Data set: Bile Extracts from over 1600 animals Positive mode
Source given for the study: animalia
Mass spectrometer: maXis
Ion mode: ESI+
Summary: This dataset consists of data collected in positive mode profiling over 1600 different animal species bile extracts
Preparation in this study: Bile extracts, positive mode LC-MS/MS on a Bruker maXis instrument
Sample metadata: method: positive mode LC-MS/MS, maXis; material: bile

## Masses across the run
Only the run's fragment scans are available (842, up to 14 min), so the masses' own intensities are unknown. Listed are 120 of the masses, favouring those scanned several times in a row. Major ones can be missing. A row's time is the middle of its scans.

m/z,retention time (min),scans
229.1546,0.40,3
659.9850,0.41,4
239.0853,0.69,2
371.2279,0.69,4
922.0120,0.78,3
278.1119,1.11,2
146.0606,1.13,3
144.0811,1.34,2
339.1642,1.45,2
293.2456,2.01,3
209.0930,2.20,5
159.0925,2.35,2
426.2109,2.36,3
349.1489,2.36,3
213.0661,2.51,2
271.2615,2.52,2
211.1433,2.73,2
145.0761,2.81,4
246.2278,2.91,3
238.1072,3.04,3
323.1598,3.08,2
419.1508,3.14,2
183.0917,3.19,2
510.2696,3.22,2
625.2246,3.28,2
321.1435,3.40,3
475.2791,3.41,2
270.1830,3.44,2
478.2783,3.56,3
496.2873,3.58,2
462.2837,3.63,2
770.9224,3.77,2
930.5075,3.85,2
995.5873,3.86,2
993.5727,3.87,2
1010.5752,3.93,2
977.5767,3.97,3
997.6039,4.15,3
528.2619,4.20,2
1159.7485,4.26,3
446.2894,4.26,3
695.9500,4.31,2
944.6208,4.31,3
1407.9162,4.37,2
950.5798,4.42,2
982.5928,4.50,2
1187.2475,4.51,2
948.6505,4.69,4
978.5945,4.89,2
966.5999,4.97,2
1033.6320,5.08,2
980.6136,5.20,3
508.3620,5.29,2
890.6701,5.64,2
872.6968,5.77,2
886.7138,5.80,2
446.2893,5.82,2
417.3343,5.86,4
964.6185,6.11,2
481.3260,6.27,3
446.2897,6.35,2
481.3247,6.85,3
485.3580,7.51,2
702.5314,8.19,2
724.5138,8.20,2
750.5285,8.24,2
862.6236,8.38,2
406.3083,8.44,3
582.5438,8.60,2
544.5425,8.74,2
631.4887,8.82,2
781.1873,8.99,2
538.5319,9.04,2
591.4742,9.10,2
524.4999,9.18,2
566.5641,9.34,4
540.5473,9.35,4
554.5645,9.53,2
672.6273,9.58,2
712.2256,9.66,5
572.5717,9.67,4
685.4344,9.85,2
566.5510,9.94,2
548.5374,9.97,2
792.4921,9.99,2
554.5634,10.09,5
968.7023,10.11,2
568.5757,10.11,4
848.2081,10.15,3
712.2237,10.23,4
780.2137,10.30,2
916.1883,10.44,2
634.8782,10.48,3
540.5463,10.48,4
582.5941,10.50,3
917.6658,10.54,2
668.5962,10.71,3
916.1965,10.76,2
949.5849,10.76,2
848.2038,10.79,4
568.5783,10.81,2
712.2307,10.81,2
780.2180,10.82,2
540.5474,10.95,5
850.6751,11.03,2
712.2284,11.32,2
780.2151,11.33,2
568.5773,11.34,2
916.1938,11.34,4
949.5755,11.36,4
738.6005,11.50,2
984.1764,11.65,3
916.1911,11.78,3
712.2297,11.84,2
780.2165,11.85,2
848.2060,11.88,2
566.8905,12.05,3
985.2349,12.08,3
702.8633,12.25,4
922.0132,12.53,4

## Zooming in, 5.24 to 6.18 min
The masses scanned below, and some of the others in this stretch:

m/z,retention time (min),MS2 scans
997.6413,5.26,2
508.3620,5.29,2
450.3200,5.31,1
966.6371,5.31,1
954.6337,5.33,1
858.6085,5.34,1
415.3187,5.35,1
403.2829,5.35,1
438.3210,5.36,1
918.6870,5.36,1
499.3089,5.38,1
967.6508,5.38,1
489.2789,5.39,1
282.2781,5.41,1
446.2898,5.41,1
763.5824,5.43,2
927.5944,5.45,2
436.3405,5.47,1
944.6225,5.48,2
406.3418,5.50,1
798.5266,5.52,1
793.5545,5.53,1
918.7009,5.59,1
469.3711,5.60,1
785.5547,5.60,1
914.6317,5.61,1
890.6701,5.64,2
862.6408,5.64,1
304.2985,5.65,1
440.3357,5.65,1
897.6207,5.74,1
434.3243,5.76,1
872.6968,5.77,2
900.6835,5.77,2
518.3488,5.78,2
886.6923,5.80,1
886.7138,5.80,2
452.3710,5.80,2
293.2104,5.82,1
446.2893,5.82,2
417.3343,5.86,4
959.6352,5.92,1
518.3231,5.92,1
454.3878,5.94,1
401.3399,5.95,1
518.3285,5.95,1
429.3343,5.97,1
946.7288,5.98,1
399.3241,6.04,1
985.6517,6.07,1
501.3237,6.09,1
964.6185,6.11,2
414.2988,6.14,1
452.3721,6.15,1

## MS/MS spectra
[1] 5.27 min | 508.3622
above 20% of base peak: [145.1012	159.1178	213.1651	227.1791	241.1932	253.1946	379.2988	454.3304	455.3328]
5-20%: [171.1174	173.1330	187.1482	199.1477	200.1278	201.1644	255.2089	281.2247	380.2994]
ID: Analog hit: Anhydroscymnol | CC(CCC1OCC1CO)C1CCC2C3C(O)CC4CC(O)CCC4(C)C3CC(O)C12C | [M+H]+ | delta +57.0215 | +C2H3NO. Formula C29H49NO6, [M+H]+. The formula is firmer than the structure.
Annotated peaks: 454.3304 C29H44NO3+ loss of 3 H2O | 379.2988 C27H39O+ | 255.2089 C19H27+ | 253.1946 C19H25+ | 227.1791 C17H23+ | 213.1651 C16H21+ | 201.1644 C15H21+ | 199.1477 C15H19+ | 187.1482 C14H19+ | 173.1330 C13H17+ | 171.1174 C13H15+ | 159.1178 C12H15+ | 145.1012 C11H13+

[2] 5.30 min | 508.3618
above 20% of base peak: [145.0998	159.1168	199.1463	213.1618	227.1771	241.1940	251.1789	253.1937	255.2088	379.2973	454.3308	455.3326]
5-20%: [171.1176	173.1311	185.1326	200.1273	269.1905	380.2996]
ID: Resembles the [M+H]+ spectrum of glycocholic acid (CC(CCC(=O)NCC(=O)O)C1CCC2C3C(O)CC4CC(O)CCC4(C)C3CC(O)C12C, m/z 466.3163); the precursor differs by +C3H6. So [M+H]+ of C29H49NO6. The link is tentative.
Annotated peaks: 454.3308 C29H44NO3+ loss of 3 H2O | 379.2973 C27H39O+ | 269.1905 C19H25O+ | 255.2088 C19H27+ | 253.1937 C19H25+ | 251.1789 C19H23+ | 241.1940 C18H25+ | 227.1771 C17H23+ | 213.1618 C16H21+ | 200.1273 C10H18NO3+ | 199.1463 C15H19+ | 185.1326 C14H17+ | 173.1311 C13H17+ | 171.1176 C13H15+ | 159.1168 C12H15+ | 145.0998 C11H13+

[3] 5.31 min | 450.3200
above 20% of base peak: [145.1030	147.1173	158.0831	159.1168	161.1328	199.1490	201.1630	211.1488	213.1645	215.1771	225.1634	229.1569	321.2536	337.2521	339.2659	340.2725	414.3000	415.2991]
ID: Composition C26H44NO5+; not identified further. (p = 1.00). Likely class: Steroids and steroid derivatives.
Annotated peaks: 414.3000 C26H40NO3+ loss of 2 H2O | 339.2659 C24H35O+ | 337.2521 C24H33O+ | 229.1569 C16H21O+ | 225.1634 C17H21+ | 215.1771 C16H23+ | 213.1645 C16H21+ | 211.1488 C16H19+ | 201.1630 C15H21+ | 199.1490 C15H19+ | 161.1328 C12H17+ | 159.1168 C12H15+ | 147.1173 C11H15+

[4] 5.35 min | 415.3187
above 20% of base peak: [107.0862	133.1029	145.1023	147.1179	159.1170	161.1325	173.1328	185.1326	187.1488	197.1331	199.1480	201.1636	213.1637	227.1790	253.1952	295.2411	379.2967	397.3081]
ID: Composition C27H43O3+; not identified further. (p = 1.00). Likely class: Steroids and steroid derivatives.
Annotated peaks: 397.3081 C27H41O2+ loss of H2O | 379.2967 C27H39O+ loss of 2 H2O | 295.2411 C22H31+ loss of C5H12O3 | 253.1952 C19H25+ loss of C8H18O3 | 227.1790 C17H23+ loss of C10H20O3 | 213.1637 C16H21+ | 201.1636 C15H21+ | 199.1480 C15H19+ | 197.1331 C15H17+ | 187.1488 C14H19+ | 185.1326 C14H17+ | 173.1328 C13H17+ | 161.1325 C12H17+ | 159.1170 C12H15+ | 147.1179 C11H15+ | 145.1023 C11H13+ | 107.0862 C8H11+

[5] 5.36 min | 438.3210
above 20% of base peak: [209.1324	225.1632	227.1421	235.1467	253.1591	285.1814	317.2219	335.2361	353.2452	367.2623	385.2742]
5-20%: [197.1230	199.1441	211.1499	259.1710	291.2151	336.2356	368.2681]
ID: Composition C25H44NO5+; not identified further. (p = 0.99). Likely class: Steroids and steroid derivatives.
Annotated peaks: 385.2742 C25H37O3+ loss of 2 H2O + NH3 | 367.2623 C25H35O2+ | 353.2452 C24H33O2+ | 335.2361 C24H31O+ | 291.2151 C15H31O5+ loss of C10H13N | 235.1467 C18H19+ | 227.1421 C16H19O+ | 225.1632 C17H21+ | 211.1499 C16H19+ | 209.1324 C16H17+

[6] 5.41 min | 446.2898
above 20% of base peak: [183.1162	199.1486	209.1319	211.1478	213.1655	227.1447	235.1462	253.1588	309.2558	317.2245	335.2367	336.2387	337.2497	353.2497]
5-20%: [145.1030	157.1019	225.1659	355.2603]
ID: Composition C26H40NO5+; not identified further. (p = 0.99). Likely class: Steroids and steroid derivatives.
Annotated peaks: 355.2603 C24H35O2+ loss of C2H5NO3 | 353.2497 C24H33O2+ loss of C2H7NO3 | 337.2497 C24H33O+ loss of C2H7NO4 | 335.2367 C24H31O+ | 317.2245 C24H29+ | 309.2558 C23H33+ loss of C3H7NO5 | 253.1588 C18H21O+ loss of C8H19NO4 | 235.1462 C18H19+ | 227.1447 C16H19O+ | 213.1655 C16H21+ | 211.1478 C16H19+ | 209.1319 C16H17+ | 199.1486 C15H19+ | 183.1162 C14H15+ | 157.1019 C12H13+

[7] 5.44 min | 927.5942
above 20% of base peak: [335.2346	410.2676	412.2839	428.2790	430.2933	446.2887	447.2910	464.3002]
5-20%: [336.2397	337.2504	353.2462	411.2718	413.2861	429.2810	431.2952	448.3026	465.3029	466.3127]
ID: Best ion formula, uncertain: C52H83N2O12+. (p = 0.86). Likely class: Steroids and steroid derivatives.
Annotated peaks: 464.3002 C26H42NO6+ | 446.2887 C26H40NO5+ | 430.2933 C26H40NO4+ | 428.2790 C26H38NO4+ | 412.2839 C26H38NO3+ | 410.2676 C26H36NO3+

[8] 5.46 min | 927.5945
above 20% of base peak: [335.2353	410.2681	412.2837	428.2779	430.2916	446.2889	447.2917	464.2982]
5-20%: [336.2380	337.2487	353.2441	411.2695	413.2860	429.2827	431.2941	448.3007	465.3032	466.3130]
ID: Best ion formula, uncertain: C52H83N2O12+. (p = 0.86). Likely class: Steroids and steroid derivatives.
Annotated peaks: 446.2889 C26H40NO5+ | 428.2779 C26H38NO4+ | 412.2837 C26H38NO3+ | 410.2681 C26H36NO3+

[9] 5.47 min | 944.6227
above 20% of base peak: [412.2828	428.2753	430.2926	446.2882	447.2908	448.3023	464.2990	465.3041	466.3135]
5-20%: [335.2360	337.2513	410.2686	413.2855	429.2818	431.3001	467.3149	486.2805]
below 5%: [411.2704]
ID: Best ion formula, uncertain: C52H86N3O12+. This ion alone may not settle the call. (p = 0.57).
Annotated peaks: 431.3001 C23H43O7+ | 410.2686 C26H36NO3+ | 335.2360 C24H31O+

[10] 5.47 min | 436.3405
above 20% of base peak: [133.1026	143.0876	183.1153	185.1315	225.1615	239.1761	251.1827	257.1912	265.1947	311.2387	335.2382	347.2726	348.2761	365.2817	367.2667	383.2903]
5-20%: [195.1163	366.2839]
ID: Best ion formula, uncertain: C26H46NO4+. (p = 0.55).
Annotated peaks: 383.2903 C26H39O2+ loss of 2 H2O + NH3 | 365.2817 C26H37O+ | 347.2726 C26H35+ | 225.1615 C17H21+ | 195.1163 C15H15+ | 185.1315 C14H17+ | 183.1153 C14H15+ | 133.1026 C10H13+

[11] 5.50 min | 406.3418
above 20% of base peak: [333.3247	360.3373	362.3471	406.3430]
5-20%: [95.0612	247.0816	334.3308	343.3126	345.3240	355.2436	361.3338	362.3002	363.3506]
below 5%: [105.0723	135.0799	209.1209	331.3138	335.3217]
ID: Ion C24H44N3O2+, likely [M+H]+ of C24H43N3O2; structure open. (p = 0.95). Likely class: Carboxylic acids and derivatives.
Annotated peaks: 406.3430 C24H44N3O2+ precursor | 360.3373 C23H42N3+ loss of CH2O2 | 345.3240 C23H41N2+ loss of CH3NO2 | 343.3126 C23H39N2+ loss of CH5NO2 | 333.3247 C22H41N2+ loss of C2H3NO2 | 135.0799 C9H11O+ | 95.0612 C5H7N2+

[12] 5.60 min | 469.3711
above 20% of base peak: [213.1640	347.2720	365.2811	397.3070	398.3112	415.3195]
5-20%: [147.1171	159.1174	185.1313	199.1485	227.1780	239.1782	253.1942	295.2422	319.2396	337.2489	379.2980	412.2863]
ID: By mass alone: 159.1174 C12H15+, 147.1171 C11H15+.

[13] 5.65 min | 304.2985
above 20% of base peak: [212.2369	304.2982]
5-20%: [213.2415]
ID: Benzododecinium, CCCCCCCCCCCC[N+](C)(C)Cc1ccccc1 or a close isomer (C21H38N, [M]+). (p = 0.95). Likely class: Benzene and substituted derivatives.
Annotated peaks: 304.2982 C21H38N+ precursor | 212.2369 C14H30N+ loss of C7H8

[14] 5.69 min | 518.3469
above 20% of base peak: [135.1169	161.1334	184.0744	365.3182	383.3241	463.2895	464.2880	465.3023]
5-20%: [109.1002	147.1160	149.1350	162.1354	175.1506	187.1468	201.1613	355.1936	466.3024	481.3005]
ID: By mass alone: 135.1169 C10H15+.

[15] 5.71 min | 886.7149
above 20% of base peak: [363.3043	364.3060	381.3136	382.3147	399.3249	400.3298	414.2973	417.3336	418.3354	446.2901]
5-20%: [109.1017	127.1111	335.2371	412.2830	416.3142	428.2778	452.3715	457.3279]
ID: Best ion formula, uncertain: C54H96NO8+. This ion alone may not settle the call. (p = 0.84).
Annotated peaks: 457.3279 C29H45O4+ | 452.3715 C27H50NO4+ | 446.2901 C26H40NO5+ | 428.2778 C26H38NO4+ | 417.3336 C27H45O3+ | 416.3142 C26H42NO3+ | 414.2973 C26H40NO3+ | 412.2830 C26H38NO3+ | 399.3249 C27H43O2+ | 381.3136 C27H41O+ | 363.3043 C27H39+ | 335.2371 C24H31O+ | 127.1111 C8H15O+ | 109.1017 C8H13+

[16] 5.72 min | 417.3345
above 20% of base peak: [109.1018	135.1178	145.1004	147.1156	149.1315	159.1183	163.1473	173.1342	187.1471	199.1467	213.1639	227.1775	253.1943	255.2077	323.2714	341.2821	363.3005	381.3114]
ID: [M+H-2H2O]+ of C27H48O5; probably 5beta-cholestane-3alpha,7alpha,12alpha,24,26-pentol, CC(CO)C(O)CCC(C)C1CCC2C3C(O)CC4CC(O)CCC4(C)C3CC(O)C12C or a near isomer. (p = 0.71). Likely class: Steroids and steroid derivatives.
Annotated peaks: 381.3114 C27H41O+ loss of 2 H2O | 363.3005 C27H39+ loss of 3 H2O | 341.2821 C24H37O+ loss of C3H8O2 | 323.2714 C24H35+ | 227.1775 C17H23+ loss of C10H22O3 | 213.1639 C16H21+ | 199.1467 C15H19+ | 187.1471 C14H19+ | 163.1473 C12H19+ | 149.1315 C11H17+ | 147.1156 C11H15+ | 145.1004 C11H13+ | 135.1178 C10H15+ | 109.1018 C8H13+

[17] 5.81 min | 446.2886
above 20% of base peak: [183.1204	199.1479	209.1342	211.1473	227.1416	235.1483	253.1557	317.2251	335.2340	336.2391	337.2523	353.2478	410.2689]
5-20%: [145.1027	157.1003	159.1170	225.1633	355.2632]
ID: [M+H-H2O]+ of C26H41NO6; a weak lead is 7-oxo-glycodeoxycholate, CC(CCC(=O)NCC(=O)O)C1CCC2C3C(=O)CC4CC(O)CCC4(C)C3CC(O)C12C or something close to it. (p = 0.51). Likely class: Steroids and steroid derivatives.
Possible structures for C26H41NO6 [M+H-H2O]+ (probability): 32% 7-oxo-glycodeoxycholate, CC(CCC(=O)NCC(=O)O)C1CCC2C3C(=O)CC4CC(O)CCC4(C)C3CC(O)C12C | 68% none of these
Annotated peaks: 410.2689 C26H36NO3+ loss of 2 H2O | 355.2632 C24H35O2+ loss of C2H5NO3 | 353.2478 C24H33O2+ loss of C2H7NO3 | 337.2523 C24H33O+ loss of C2H7NO4 | 335.2340 C24H31O+ | 317.2251 C24H29+ | 235.1483 C18H19+ | 227.1416 C16H19O+ | 225.1633 C17H21+ | 211.1473 C16H19+ | 209.1342 C16H17+ | 199.1479 C15H19+ | 159.1170 C12H15+ | 157.1003 C12H13+

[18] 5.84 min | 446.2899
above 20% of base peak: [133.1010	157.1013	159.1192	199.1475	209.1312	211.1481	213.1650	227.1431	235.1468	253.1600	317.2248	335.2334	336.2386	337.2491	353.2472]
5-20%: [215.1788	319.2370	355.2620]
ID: Composition C26H40NO5+; not identified further. (p = 0.99). Likely class: Steroids and steroid derivatives.
Annotated peaks: 355.2620 C24H35O2+ loss of C2H5NO3 | 353.2472 C24H33O2+ loss of C2H7NO3 | 337.2491 C24H33O+ loss of C2H7NO4 | 335.2334 C24H31O+ | 317.2248 C24H29+ | 253.1600 C18H21O+ loss of C8H19NO4 | 235.1468 C18H19+ | 227.1431 C16H19O+ | 215.1788 C16H23+ | 213.1650 C16H21+ | 211.1481 C16H19+ | 209.1312 C16H17+ | 199.1475 C15H19+ | 157.1013 C12H13+ | 133.1010 C10H13+

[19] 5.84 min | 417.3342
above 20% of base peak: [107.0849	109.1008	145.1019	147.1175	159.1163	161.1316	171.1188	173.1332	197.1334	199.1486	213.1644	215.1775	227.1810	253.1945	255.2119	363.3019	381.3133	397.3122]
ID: Composition C27H45O3+; not identified further. (p = 1.00). Likely class: Steroids and steroid derivatives.
Annotated peaks: 381.3133 C27H41O+ loss of 2 H2O | 363.3019 C27H39+ loss of 3 H2O | 255.2119 C19H27+ loss of C8H18O3 | 227.1810 C17H23+ loss of C10H22O3 | 215.1775 C16H23+ | 213.1644 C16H21+ | 199.1486 C15H19+ | 197.1334 C15H17+ | 173.1332 C13H17+ | 161.1316 C12H17+ | 159.1163 C12H15+ | 147.1175 C11H15+ | 145.1019 C11H13+ | 109.1008 C8H13+ | 107.0849 C8H11+

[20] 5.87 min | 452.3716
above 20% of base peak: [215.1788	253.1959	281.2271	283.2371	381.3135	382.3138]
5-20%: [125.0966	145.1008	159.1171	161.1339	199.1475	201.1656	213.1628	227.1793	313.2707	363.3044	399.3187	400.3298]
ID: Ion C27H50NO4+, likely [M+NH4]+ of C27H46O4; structure open. (p = 0.82). Likely class: Steroids and steroid derivatives.
Possible structures for C27H46O4 [M+NH4]+ (probability): 7% 5beta-Cholest-25-ene-3alpha,7alpha,12alpha,24-tetrol, C=C(C)C(O)CCC(C)C1CCC2C3C(O)CC4CC(O)CCC4(C)C3CC(O)C12C | 7% 5alpha-Cholest-25-ene-3alpha,7alpha,12alpha,26-tetrol, CC(=CO)CCCC(C)C1CCC2C3C(O)CC4CC(O)CCC4(C)C3CC(O)C12C | 86% none of these
Annotated peaks: 381.3135 C27H41O+ | 363.3044 C27H39+ | 313.2707 C19H37O3+ loss of C8H13NO | 227.1793 C17H23+ | 215.1788 C16H23+ | 213.1628 C16H21+ | 199.1475 C15H19+ | 161.1339 C12H17+ | 159.1171 C12H15+ | 145.1008 C11H13+ | 125.0966 C8H13O+

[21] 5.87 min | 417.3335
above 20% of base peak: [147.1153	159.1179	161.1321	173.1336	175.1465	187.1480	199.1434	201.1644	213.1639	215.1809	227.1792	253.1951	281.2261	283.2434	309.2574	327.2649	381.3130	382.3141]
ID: Appears at about the same time as scan 20, and together they fit one molecule, C27H46O4, as [M+NH4]+ there and [M+H-H2O]+ here. The ion is then C27H45O3+.
Annotated peaks: 381.3130 C27H41O+ loss of 2 H2O | 327.2649 C23H35O+ loss of C4H10O2 | 283.2434 C21H31+ loss of C6H14O3 | 227.1792 C17H23+ loss of C10H22O3 | 215.1809 C16H23+ | 213.1639 C16H21+ | 201.1644 C15H21+ | 187.1480 C14H19+ | 175.1465 C13H19+ | 173.1336 C13H17+ | 161.1321 C12H17+ | 159.1179 C12H15+ | 147.1153 C11H15+

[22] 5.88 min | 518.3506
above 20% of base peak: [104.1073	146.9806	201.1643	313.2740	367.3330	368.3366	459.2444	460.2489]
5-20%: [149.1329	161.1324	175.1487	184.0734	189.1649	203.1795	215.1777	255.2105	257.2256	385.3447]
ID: Best ion formula, uncertain: C27H52NO6S+. This ion alone may not settle the call. (p = 0.76).
Annotated peaks: 313.2740 C19H37O3+ | 257.2256 C19H29+ | 255.2105 C19H27+ | 215.1777 C16H23+ | 203.1795 C15H23+ | 201.1643 C15H21+ | 175.1487 C13H19+ | 161.1324 C12H17+ | 149.1329 C11H17+

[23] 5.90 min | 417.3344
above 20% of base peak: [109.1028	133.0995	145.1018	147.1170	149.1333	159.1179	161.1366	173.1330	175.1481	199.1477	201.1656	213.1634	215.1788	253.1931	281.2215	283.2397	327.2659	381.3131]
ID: Comes out with scan 20, and the two masses fit one molecule, C27H46O4, as [M+NH4]+ there and [M+H-H2O]+ here. So this ion is probably C27H45O3+.
Annotated peaks: 381.3131 C27H41O+ loss of 2 H2O | 327.2659 C23H35O+ loss of C4H10O2 | 283.2397 C21H31+ loss of C6H14O3 | 215.1788 C16H23+ | 213.1634 C16H21+ | 199.1477 C15H19+ | 175.1481 C13H19+ | 173.1330 C13H17+ | 159.1179 C12H15+ | 149.1333 C11H17+ | 147.1170 C11H15+ | 145.1018 C11H13+ | 133.0995 C10H13+

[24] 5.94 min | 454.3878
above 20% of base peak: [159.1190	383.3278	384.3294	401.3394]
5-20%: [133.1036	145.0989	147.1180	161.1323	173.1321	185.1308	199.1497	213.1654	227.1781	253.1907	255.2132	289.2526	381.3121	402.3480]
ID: [M+NH4]+ of C27H48O4; a weak lead is 5beta-cholestane-3alpha,7alpha,12alpha,26-tetrol, CC(CO)CCCC(C)C1CCC2C3C(O)CC4CC(O)CCC4(C)C3CC(O)C12C or something close to it. (p = 0.68). Likely class: Steroids and steroid derivatives.
Possible structures for C27H48O4 [M+NH4]+ (probability): 34% 5beta-cholestane-3alpha,7alpha,12alpha,26-tetrol, CC(CO)CCCC(C)C1CCC2C3C(O)CC4CC(O)CCC4(C)C3CC(O)C12C | 6% Cholestane-3,7,12,25-tetrol, CC(CCCC(C)(C)O)C1CCC2C3C(O)CC4CC(O)CCC4(C)C3CC(O)C12C | 4% 5alpha-Cholestane-3alpha,7alpha,16alpha,26-tetrol, CC(CO)CCCC(C)C1C(O)CC2C3C(O)CC4CC(O)CCC4(C)C3CCC21C | 56% none of these
Annotated peaks: 401.3394 C27H45O2+ loss of 2 H2O + NH3 | 383.3278 C27H43O+ | 227.1781 C17H23+ | 213.1654 C16H21+ | 199.1497 C15H19+ | 185.1308 C14H17+ | 173.1321 C13H17+ | 161.1323 C12H17+ | 147.1180 C11H15+

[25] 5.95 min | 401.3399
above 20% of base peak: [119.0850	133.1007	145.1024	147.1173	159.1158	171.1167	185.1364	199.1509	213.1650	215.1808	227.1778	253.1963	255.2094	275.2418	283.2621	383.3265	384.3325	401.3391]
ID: Comes out with scan 24, and the two masses fit one molecule, C27H48O4, as [M+NH4]+ there and [M+H-2H2O]+ here. The ion is then C27H45O2+.
Annotated peaks: 401.3391 C27H45O2+ precursor | 383.3265 C27H43O+ loss of H2O | 283.2621 C18H35O2+ loss of C9H10 | 255.2094 C19H27+ loss of C8H18O2 | 227.1778 C17H23+ loss of C10H22O2 | 215.1808 C16H23+ loss of C11H22O2 | 213.1650 C16H21+ loss of C11H24O2 | 171.1167 C13H15+ | 159.1158 C12H15+ | 147.1173 C11H15+ | 145.1024 C11H13+ | 133.1007 C10H13+ | 119.0850 C9H11+

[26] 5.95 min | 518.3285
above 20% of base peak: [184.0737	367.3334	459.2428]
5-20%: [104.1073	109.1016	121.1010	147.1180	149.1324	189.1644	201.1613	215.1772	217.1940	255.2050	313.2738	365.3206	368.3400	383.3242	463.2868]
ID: Composition C26H49NO7P+; not identified further. A better scan would help confirm this. (p = 0.91).
Annotated peaks: 313.2738 C19H37O3+ | 217.1940 C16H25+ | 215.1772 C16H23+ | 189.1644 C14H21+ | 149.1324 C11H17+ | 147.1180 C11H15+ | 121.1010 C9H13+ | 109.1016 C8H13+ | 104.1073 C5H14NO+

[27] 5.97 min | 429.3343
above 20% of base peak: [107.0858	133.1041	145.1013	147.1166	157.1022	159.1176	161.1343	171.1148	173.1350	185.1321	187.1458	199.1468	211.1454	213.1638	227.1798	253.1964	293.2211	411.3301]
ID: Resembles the [M+H-2H2O]+ spectrum of Anhydroscymnol (CC(CCC1OCC1CO)C1CCC2C3C(O)CC4CC(O)CCC4(C)C3CC(O)C12C, m/z 415.3207); the precursor differs by +CH2. That gives C28H45O3+. The link is tentative.
Annotated peaks: 253.1964 C19H25+ loss of C9H20O3 | 227.1798 C17H23+ | 213.1638 C16H21+ | 199.1468 C15H19+ | 185.1321 C14H17+ | 159.1176 C12H15+ | 157.1022 C12H13+ | 147.1166 C11H15+ | 145.1013 C11H13+ | 107.0858 C8H11+

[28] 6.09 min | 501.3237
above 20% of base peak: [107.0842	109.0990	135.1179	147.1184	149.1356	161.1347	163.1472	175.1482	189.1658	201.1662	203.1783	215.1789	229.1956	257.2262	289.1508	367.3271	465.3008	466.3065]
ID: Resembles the [M+H]+ spectrum of 5beta-Cholestane-3alpha,7alpha,26-triol (CC(CO)CCCC(C)C1CCC2C3C(O)CC4CC(O)CCC4(C)C3CCC12C, m/z 421.3676); the precursor differs by +O3S. Formula C27H48O6S, [M+H]+. The formula is firmer than the structure.
Annotated peaks: 465.3008 C27H45O4S+ loss of 2 H2O | 257.2262 C19H29+ | 229.1956 C17H25+ | 215.1789 C16H23+ | 203.1783 C15H23+ | 201.1662 C12H25S+ | 189.1658 C11H25S+ | 175.1482 C13H19+ | 163.1472 C12H19+ | 161.1347 C9H21S+ | 147.1184 C8H19S+ | 135.1179 C10H15+ | 107.0842 C8H11+

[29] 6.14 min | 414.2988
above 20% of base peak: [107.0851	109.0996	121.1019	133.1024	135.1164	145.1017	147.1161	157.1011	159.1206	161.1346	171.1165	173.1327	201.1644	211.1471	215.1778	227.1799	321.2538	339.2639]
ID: Composition C26H40NO3+; not identified further. (p = 1.00). Likely class: Steroids and steroid derivatives.
Annotated peaks: 227.1799 C17H23+ loss of C9H17NO3 | 215.1778 C16H23+ loss of C10H17NO3 | 211.1471 C16H19+ | 201.1644 C15H21+ | 173.1327 C13H17+ | 171.1165 C13H15+ | 157.1011 C12H13+ | 147.1161 C11H15+ | 145.1017 C11H13+ | 135.1164 C10H15+ | 133.1024 C10H13+ | 121.1019 C9H13+ | 109.0996 C8H13+ | 107.0851 C8H11+

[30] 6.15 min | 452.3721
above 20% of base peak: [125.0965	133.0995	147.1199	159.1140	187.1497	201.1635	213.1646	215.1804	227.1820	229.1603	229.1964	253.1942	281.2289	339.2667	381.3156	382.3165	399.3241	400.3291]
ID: Composition C27H50NO4+; not identified further. (p = 0.95). Likely class: Steroids and steroid derivatives.
Annotated peaks: 399.3241 C27H43O2+ loss of 2 H2O + NH3 | 381.3156 C27H41O+ | 339.2667 C24H35O+ | 229.1964 C17H25+ | 229.1603 C16H21O+ | 215.1804 C16H23+ | 213.1646 C16H21+ | 201.1635 C15H21+ | 187.1497 C14H19+ | 133.0995 C10H13+ | 125.0965 C8H13O+

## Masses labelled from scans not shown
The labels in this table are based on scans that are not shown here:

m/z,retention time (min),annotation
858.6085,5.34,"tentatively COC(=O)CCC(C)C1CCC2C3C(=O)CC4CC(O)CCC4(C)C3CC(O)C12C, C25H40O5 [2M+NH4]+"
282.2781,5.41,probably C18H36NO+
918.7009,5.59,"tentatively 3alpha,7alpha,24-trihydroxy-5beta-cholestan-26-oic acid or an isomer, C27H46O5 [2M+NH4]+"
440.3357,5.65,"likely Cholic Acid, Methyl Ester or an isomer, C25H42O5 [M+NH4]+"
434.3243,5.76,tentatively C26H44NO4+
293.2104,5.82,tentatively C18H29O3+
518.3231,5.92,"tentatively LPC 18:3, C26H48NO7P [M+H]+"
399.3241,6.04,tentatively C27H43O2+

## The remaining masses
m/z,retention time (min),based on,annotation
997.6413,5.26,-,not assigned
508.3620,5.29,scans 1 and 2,probably C29H49NO6 [M+H]+
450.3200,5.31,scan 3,C26H44NO5+
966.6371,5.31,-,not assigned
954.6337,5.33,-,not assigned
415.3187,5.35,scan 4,C27H43O3+
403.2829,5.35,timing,probably [M+H-H2O]+ of the molecule that gives 858.6085 (C25H40O5)
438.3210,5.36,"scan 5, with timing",probably [M+NH4]+ of the molecule that gives 858.6085 (C25H40O5)
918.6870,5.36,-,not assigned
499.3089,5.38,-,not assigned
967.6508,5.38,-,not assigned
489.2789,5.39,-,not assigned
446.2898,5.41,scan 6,C26H40NO5+
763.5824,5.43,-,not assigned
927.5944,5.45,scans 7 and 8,tentatively C52H83N2O12+
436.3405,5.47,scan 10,tentatively C26H46NO4+
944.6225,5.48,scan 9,tentatively C52H86N3O12+
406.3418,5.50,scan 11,probably C24H43N3O2 [M+H]+
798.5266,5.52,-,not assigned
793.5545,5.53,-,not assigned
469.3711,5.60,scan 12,not assigned
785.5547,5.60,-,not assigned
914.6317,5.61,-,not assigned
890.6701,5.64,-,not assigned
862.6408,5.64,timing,"probably [2M+NH4]+ of the molecule that gives 440.3357 (likely Cholic Acid, Methyl Ester or an isomer)"
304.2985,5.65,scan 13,"Benzododecinium or an isomer, C21H38N [M]+, usually a lab contaminant"
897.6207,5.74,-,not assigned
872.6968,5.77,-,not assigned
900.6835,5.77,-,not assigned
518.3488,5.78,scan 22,tentatively C27H52NO6S+
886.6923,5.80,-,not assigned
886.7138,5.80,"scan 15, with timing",probably [2M+NH4]+ of the molecule that gives 452.3710 (C27H46O4)
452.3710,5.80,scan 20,probably C27H46O4 [M+NH4]+
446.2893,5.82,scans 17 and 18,"tentatively 7-oxo-glycodeoxycholate or an isomer, C26H41NO6 [M+H-H2O]+"
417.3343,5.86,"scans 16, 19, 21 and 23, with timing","likely 5beta-cholestane-3alpha,7alpha,12alpha,24,26-pentol or an isomer, C27H48O5 [M+H-2H2O]+, though it may just be [M+H-H2O]+ of the molecule that gives 452.3710 (C27H46O4)"
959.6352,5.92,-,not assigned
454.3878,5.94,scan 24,"tentatively 5beta-cholestane-3alpha,7alpha,12alpha,26-tetrol or an isomer, C27H48O4 [M+NH4]+"
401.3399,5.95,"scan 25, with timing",probably [M+H-2H2O]+ of the molecule that gives 454.3878 (C27H48O4)
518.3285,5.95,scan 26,probably C26H49NO7P+
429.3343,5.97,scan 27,C28H45O3+
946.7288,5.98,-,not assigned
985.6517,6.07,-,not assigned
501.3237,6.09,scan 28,probably C27H48O6S [M+H]+
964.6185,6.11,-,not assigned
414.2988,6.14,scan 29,C26H40NO3+
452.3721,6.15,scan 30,C27H50NO4+

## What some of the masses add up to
- At 5.34 min, 3 masses probably come from one molecule, tentatively COC(=O)CCC(C)C1CCC2C3C(=O)CC4CC(O)CCC4(C)C3CC(O)C12C (C25H40O5): 858.6085 [2M+NH4]+, 438.3210 [M+NH4]+ and 403.2829 [M+H-H2O]+.
- At 5.65 min, 2 masses probably come from one molecule, likely Cholic Acid, Methyl Ester or an isomer (C25H42O5): 440.3357 [M+NH4]+ and 862.6408 [2M+NH4]+.
- At 5.80 min, 2 masses probably come from one molecule, C27H46O4: 452.3710 [M+NH4]+ and 886.7138 [2M+NH4]+.
- At 5.94 min, 2 masses probably come from one molecule, tentatively 5beta-cholestane-3alpha,7alpha,12alpha,26-tetrol or an isomer (C27H48O4): 454.3878 [M+NH4]+ and 401.3399 [M+H-2H2O]+.